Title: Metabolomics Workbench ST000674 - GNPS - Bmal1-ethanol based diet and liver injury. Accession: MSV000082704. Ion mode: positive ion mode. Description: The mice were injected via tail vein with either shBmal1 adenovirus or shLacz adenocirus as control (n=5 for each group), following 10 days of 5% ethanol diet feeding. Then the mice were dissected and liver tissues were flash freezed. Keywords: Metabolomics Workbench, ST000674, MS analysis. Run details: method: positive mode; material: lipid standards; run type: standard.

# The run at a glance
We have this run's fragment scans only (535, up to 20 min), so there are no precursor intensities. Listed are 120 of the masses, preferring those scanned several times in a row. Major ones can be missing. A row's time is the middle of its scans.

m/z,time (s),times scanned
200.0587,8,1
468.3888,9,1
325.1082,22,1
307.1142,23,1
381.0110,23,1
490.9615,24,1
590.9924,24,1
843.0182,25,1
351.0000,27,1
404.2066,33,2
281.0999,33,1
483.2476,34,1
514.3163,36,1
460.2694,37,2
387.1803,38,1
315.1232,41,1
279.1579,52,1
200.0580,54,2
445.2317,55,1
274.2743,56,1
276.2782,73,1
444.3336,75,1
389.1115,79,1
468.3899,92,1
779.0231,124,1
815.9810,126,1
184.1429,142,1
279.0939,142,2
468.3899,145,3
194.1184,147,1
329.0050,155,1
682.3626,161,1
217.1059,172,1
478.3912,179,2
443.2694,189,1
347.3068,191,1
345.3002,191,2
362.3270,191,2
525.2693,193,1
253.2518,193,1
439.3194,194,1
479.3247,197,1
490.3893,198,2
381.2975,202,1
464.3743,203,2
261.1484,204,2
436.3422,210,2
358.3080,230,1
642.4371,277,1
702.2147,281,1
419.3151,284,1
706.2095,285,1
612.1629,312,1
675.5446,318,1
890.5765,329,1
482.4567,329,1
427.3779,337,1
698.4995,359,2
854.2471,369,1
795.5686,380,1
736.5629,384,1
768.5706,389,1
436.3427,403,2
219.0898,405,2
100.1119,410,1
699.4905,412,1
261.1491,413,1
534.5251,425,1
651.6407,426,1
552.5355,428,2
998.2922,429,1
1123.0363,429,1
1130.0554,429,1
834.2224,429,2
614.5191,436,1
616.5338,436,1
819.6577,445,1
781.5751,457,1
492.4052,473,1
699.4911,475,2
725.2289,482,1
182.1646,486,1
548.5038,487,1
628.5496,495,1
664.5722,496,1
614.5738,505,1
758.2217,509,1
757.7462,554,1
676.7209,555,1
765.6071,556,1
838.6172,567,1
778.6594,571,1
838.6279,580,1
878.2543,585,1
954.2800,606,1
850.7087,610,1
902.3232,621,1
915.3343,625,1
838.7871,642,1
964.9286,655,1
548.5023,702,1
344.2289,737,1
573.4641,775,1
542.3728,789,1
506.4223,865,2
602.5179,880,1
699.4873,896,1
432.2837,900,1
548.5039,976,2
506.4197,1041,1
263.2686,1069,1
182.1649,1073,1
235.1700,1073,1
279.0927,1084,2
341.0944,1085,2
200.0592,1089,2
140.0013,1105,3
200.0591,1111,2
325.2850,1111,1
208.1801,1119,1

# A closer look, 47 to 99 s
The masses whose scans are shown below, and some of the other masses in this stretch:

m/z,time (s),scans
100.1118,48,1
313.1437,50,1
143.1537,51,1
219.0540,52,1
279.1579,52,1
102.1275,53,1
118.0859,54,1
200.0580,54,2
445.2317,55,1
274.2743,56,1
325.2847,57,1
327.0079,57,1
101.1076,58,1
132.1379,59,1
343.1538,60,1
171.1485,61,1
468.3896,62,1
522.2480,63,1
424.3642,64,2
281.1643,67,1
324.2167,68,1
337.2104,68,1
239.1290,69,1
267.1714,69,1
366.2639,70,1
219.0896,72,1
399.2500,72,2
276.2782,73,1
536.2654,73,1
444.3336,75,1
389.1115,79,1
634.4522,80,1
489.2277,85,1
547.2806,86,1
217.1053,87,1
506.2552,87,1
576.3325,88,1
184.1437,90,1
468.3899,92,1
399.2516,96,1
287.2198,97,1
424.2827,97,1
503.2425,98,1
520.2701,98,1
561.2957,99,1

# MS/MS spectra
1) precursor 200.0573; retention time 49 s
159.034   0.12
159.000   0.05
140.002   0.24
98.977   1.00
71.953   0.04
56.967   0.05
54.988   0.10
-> Probably not a sample metabolite as such: calcium adduct ion, CaC5H15NO3Na+. (p = 0.61)

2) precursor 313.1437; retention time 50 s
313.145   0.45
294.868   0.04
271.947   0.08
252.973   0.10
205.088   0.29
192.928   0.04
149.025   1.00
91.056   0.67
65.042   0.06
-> [M+H]+ of C19H20O4; probably Benzyl butyl phthalate, CCCCOC(=O)c1ccccc1C(=O)OCc1ccccc1 or a near isomer. (p = 0.80). Class: Benzene and substituted derivatives.
Peak formulas, by exact mass:
- 313.145 = C19H21O4+ (precursor)
- 205.088 = C12H13O3+
- 149.025 = C8H5O3+
- 91.056 = C7H7+
Ranked candidates for C19H20O4 [M+H]+:
- Benzyl butyl phthalate, CCCCOC(=O)c1ccccc1C(=O)OCc1ccccc1 44%
- other 56%

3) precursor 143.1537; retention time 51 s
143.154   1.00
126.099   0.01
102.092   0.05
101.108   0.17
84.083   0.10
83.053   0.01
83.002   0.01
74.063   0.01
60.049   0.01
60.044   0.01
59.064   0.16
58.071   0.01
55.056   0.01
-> Tentative composition C8H19N2+. Another ion of the same compound would help confirm this.

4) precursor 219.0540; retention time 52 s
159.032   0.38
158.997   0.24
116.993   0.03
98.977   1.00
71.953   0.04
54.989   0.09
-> Likely metal adduct ion. (p = 0.60)

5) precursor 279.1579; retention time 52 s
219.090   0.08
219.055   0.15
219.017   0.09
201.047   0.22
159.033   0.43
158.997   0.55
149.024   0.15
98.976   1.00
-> Probably not a sample metabolite as such: calcium adduct ion, CaC10H27N2O4+. (p = 0.73)

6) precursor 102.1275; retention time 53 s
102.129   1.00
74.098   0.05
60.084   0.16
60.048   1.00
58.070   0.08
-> Tentative composition C6H16N+.

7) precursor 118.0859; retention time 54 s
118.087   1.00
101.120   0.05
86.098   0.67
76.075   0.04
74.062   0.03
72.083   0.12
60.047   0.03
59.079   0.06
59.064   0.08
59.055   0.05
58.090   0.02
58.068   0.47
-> Ion formula C5H12NO2+; adduct and structure open.

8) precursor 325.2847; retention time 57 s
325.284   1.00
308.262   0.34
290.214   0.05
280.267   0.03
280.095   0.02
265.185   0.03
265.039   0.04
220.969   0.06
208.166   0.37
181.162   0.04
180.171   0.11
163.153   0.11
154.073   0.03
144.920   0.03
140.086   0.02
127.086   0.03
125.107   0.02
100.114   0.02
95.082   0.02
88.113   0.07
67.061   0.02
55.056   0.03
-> Tentative composition C19H37N2O2+. This scan alone may not settle the call.

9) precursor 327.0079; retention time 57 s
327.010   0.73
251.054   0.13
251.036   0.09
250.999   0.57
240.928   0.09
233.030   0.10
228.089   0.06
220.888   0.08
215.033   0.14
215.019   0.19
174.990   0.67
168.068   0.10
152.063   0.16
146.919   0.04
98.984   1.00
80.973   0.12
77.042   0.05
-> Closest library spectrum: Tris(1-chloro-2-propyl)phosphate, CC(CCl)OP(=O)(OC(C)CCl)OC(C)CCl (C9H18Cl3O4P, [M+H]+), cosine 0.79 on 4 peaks; too weak to name it. No confident formula.

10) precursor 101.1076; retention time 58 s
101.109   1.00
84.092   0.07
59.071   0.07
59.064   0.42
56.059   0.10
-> Tentative composition C5H13N2+.

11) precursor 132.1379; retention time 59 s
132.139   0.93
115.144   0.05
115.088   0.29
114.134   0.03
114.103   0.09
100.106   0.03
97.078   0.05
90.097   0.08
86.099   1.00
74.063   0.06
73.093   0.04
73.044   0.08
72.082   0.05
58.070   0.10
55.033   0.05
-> Tentative composition C7H18NO+. This spectrum alone may not be enough to confirm it. Much of the strong signal is not assigned to this ion.

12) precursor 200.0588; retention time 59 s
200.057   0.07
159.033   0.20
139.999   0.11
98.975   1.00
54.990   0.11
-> Probably not a sample metabolite as such: calcium adduct ion, CaC7H14NO3+. (p = 0.58)

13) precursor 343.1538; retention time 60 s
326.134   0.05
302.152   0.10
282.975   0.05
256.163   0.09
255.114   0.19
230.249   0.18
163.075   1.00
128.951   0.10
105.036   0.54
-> [M+H]+ of C20H22O5; probably Di(propylene glycol) dibenzoate, CC(COCC(C)OC(=O)c1ccccc1)OC(=O)c1ccccc1 or a near isomer. (p = 0.72).
Peak formulas, by exact mass:
- 163.075 = C10H11O2+
Ranked candidates for C20H22O5 [M+H]+:
- Di(propylene glycol) dibenzoate, CC(COCC(C)OC(=O)c1ccccc1)OC(=O)c1ccccc1 44%
- 2-(2-benzoyloxypropoxy)propyl benzoate, CC(COC(=O)c1ccccc1)OCC(C)OC(=O)c1ccccc1 15%
- 3-(3-benzoyloxypropoxy)propyl benzoate, O=C(OCCCOCCCOC(=O)c1ccccc1)c1ccccc1 7%
- 3-(2-benzoyloxypropoxy)propyl benzoate, CC(COCCCOC(=O)c1ccccc1)OC(=O)c1ccccc1 4%
- other 30%

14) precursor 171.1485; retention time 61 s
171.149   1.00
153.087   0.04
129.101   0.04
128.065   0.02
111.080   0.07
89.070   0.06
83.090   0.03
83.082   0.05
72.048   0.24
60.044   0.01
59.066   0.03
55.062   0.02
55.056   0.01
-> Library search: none. No confident formula. Mass differences fit C3H6 to 129.101. Small ions: 89.070 C3H9N2O+, 60.044 C2H6NO+.

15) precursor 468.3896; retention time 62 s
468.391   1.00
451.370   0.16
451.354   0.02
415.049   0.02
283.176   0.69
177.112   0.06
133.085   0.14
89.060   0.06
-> [M+NH4]+ of C24H50O7; a weak lead is Hexaethylene glycol monododecyl ether, CCCCCCCCCCCCOCCOCCOCCOCCOCCOCCO or something close to it. (p = 0.51). Class: Organooxygen compounds.
Peak formulas, by exact mass:
- 468.391 = C24H54NO7+ (precursor)
- 283.176 = C12H27O7+
Ranked candidates for C24H50O7 [M+NH4]+:
- Hexaethylene glycol monododecyl ether, CCCCCCCCCCCCOCCOCCOCCOCCOCCOCCO 27%
- CCCCCCCCCCC(C)OCCOCCOCCOCCOCCOCCO (in silico) 4%
- CCCCCCCC(CCCC)OCCOCCOCCOCCOCCOCCO 3%
- other 66%

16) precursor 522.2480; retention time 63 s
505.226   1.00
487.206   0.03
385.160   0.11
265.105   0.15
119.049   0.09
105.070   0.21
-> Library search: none. Candidate ion formulas, none certain: C28H37NNaO7+, score 0.17. Mass differences fit NH3 to 505.226.

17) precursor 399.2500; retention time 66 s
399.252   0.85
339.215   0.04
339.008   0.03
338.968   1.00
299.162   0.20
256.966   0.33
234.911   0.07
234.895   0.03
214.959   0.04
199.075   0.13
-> Tentative composition C18H40O7P+.

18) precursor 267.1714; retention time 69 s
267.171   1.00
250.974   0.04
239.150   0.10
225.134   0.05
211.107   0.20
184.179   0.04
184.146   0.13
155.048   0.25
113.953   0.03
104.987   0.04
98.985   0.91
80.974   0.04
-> [M+H]+ of C12H27O4P, probably Tributyl phosphate, CCCCOP(=O)(OCCCC)OCCCC. (p = 0.85). Class: Organic phosphoric acids and derivatives. This scan alone may not settle the call.
Peak formulas, by exact mass:
- 267.171 = C12H28O4P+ (precursor)
- 155.048 = C4H12O4P+
- 98.985 = H4O4P+
- 80.974 = H2O3P+
Ranked candidates for C12H27O4P [M+H]+:
- Tributyl phosphate, CCCCOP(=O)(OCCCC)OCCCC 85%
- other 15%

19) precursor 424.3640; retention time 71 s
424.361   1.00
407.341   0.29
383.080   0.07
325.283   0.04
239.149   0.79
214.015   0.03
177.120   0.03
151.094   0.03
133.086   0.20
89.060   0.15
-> [M+NH4]+ of C22H46O6; probably Laureth-5, CCCCCCCCCCCCOCCOCCOCCOCCOCCO or a near isomer. (p = 0.71).
Peak formulas, by exact mass:
- 424.361 = C22H50NO6+ (precursor)
- 407.341 = C22H47O6+
- 239.149 = C10H23O6+
Ranked candidates for C22H46O6 [M+NH4]+:
- Laureth-5, CCCCCCCCCCCCOCCOCCOCCOCCOCCO 22%
- CCCCCCCCCCC(C)OCCOCCOCCOCCOCCO 17%
- CCCCCCCCCC(CC)OCCOCCOCCOCCOCCO 9%
- CCCCCCCC(CCCC)OCCOCCOCCOCCOCCO 4%
- other 48%

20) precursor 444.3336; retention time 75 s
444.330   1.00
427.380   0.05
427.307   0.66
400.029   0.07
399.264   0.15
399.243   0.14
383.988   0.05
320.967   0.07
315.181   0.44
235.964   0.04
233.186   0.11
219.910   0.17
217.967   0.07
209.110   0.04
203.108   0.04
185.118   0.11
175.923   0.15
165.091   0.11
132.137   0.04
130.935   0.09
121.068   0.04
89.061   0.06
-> Tentatively CC(C)(C)CC(C)(C)c1ccc(OCCOCCOCCOCCOCCO)cc1 (C24H42O6, [M+NH4]+). This scan alone may not settle the call. (p = 0.61).
Peak formulas, by exact mass:
- 444.330 = C24H46NO6+ (precursor)
- 427.307 = C24H43O6+
- 315.181 = C16H27O6+
- 203.108 = C13H15O2+
- 185.118 = C10H17O3+
- 165.091 = C10H13O2+
Ranked candidates for C24H42O6 [M+NH4]+:
- CC(C)(C)CC(C)(C)c1ccc(OCCOCCOCCOCCOCCO)cc1 61%
- other 39%

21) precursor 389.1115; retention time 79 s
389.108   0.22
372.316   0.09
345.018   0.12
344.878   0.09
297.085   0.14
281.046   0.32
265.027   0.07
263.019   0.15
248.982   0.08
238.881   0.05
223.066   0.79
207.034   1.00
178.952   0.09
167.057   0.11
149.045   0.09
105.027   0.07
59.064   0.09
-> Likely siloxane background ion. (p = 0.95)

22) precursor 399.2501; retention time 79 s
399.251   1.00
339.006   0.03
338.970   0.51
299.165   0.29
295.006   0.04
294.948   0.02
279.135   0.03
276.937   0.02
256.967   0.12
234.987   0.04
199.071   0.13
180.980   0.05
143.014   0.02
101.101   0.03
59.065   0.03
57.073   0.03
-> Tentative composition C18H40O7P+.

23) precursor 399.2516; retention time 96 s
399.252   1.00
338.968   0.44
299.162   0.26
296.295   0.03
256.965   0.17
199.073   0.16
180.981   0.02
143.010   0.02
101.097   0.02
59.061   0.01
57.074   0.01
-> Tentative composition C18H40O7P+.

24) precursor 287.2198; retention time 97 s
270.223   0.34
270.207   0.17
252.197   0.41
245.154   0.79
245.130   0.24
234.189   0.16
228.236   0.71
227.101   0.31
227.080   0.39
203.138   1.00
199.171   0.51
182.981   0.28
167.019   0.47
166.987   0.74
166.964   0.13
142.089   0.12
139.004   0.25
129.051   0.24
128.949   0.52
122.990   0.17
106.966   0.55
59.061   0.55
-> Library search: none. No confident formula. Small ions: 59.061 C2H7N2+.

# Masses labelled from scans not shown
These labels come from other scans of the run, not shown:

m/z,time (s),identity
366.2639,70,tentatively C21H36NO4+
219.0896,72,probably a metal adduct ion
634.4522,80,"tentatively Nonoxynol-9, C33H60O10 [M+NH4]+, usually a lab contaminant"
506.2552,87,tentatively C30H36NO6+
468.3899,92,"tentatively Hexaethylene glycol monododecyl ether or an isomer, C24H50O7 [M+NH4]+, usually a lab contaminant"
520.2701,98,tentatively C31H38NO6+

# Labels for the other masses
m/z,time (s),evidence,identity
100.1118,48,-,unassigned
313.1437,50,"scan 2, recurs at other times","likely Benzyl butyl phthalate or an isomer, C19H20O4 [M+H]+, usually a lab contaminant (perhaps background, or a peak's tail)"
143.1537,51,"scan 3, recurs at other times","tentatively C8H19N2+ (perhaps background, or a peak's tail)"
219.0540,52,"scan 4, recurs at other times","probably a metal adduct ion (perhaps background, or a peak's tail)"
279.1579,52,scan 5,probably a calcium adduct ion
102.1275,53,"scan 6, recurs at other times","tentatively C6H16N+ (perhaps background, or a peak's tail)"
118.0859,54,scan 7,probably C5H12NO2+
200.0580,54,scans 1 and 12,probably a calcium adduct ion
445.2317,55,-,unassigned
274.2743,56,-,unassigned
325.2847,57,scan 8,tentatively C19H37N2O2+
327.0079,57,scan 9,unassigned
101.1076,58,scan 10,tentatively C5H13N2+
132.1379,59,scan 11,tentatively C7H18NO+ (the spectrum may be mixed)
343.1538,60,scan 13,"likely Di(propylene glycol) dibenzoate or an isomer, C20H22O5 [M+H]+, usually a lab contaminant"
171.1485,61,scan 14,unassigned
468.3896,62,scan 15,"tentatively Hexaethylene glycol monododecyl ether or an isomer, C24H50O7 [M+NH4]+, usually a lab contaminant"
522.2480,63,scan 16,unassigned
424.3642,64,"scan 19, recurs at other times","likely Laureth-5 or an isomer, C22H46O6 [M+NH4]+, usually a lab contaminant (perhaps background, or a peak's tail)"
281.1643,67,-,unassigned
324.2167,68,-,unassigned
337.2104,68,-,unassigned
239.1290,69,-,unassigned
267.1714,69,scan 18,"likely Tributyl phosphate, C12H27O4P [M+H]+, usually a lab contaminant"
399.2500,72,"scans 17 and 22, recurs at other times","tentatively C18H40O7P+ (perhaps background, or a peak's tail)"
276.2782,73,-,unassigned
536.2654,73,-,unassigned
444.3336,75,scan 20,"tentatively CC(C)(C)CC(C)(C)c1ccc(OCCOCCOCCOCCOCCO)cc1, C24H42O6 [M+NH4]+, usually a lab contaminant"
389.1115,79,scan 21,probably a siloxane background ion
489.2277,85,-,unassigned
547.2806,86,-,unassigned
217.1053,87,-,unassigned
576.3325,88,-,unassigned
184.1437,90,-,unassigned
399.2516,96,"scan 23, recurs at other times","tentatively C18H40O7P+ (perhaps background, or a peak's tail)"
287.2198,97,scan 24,unassigned
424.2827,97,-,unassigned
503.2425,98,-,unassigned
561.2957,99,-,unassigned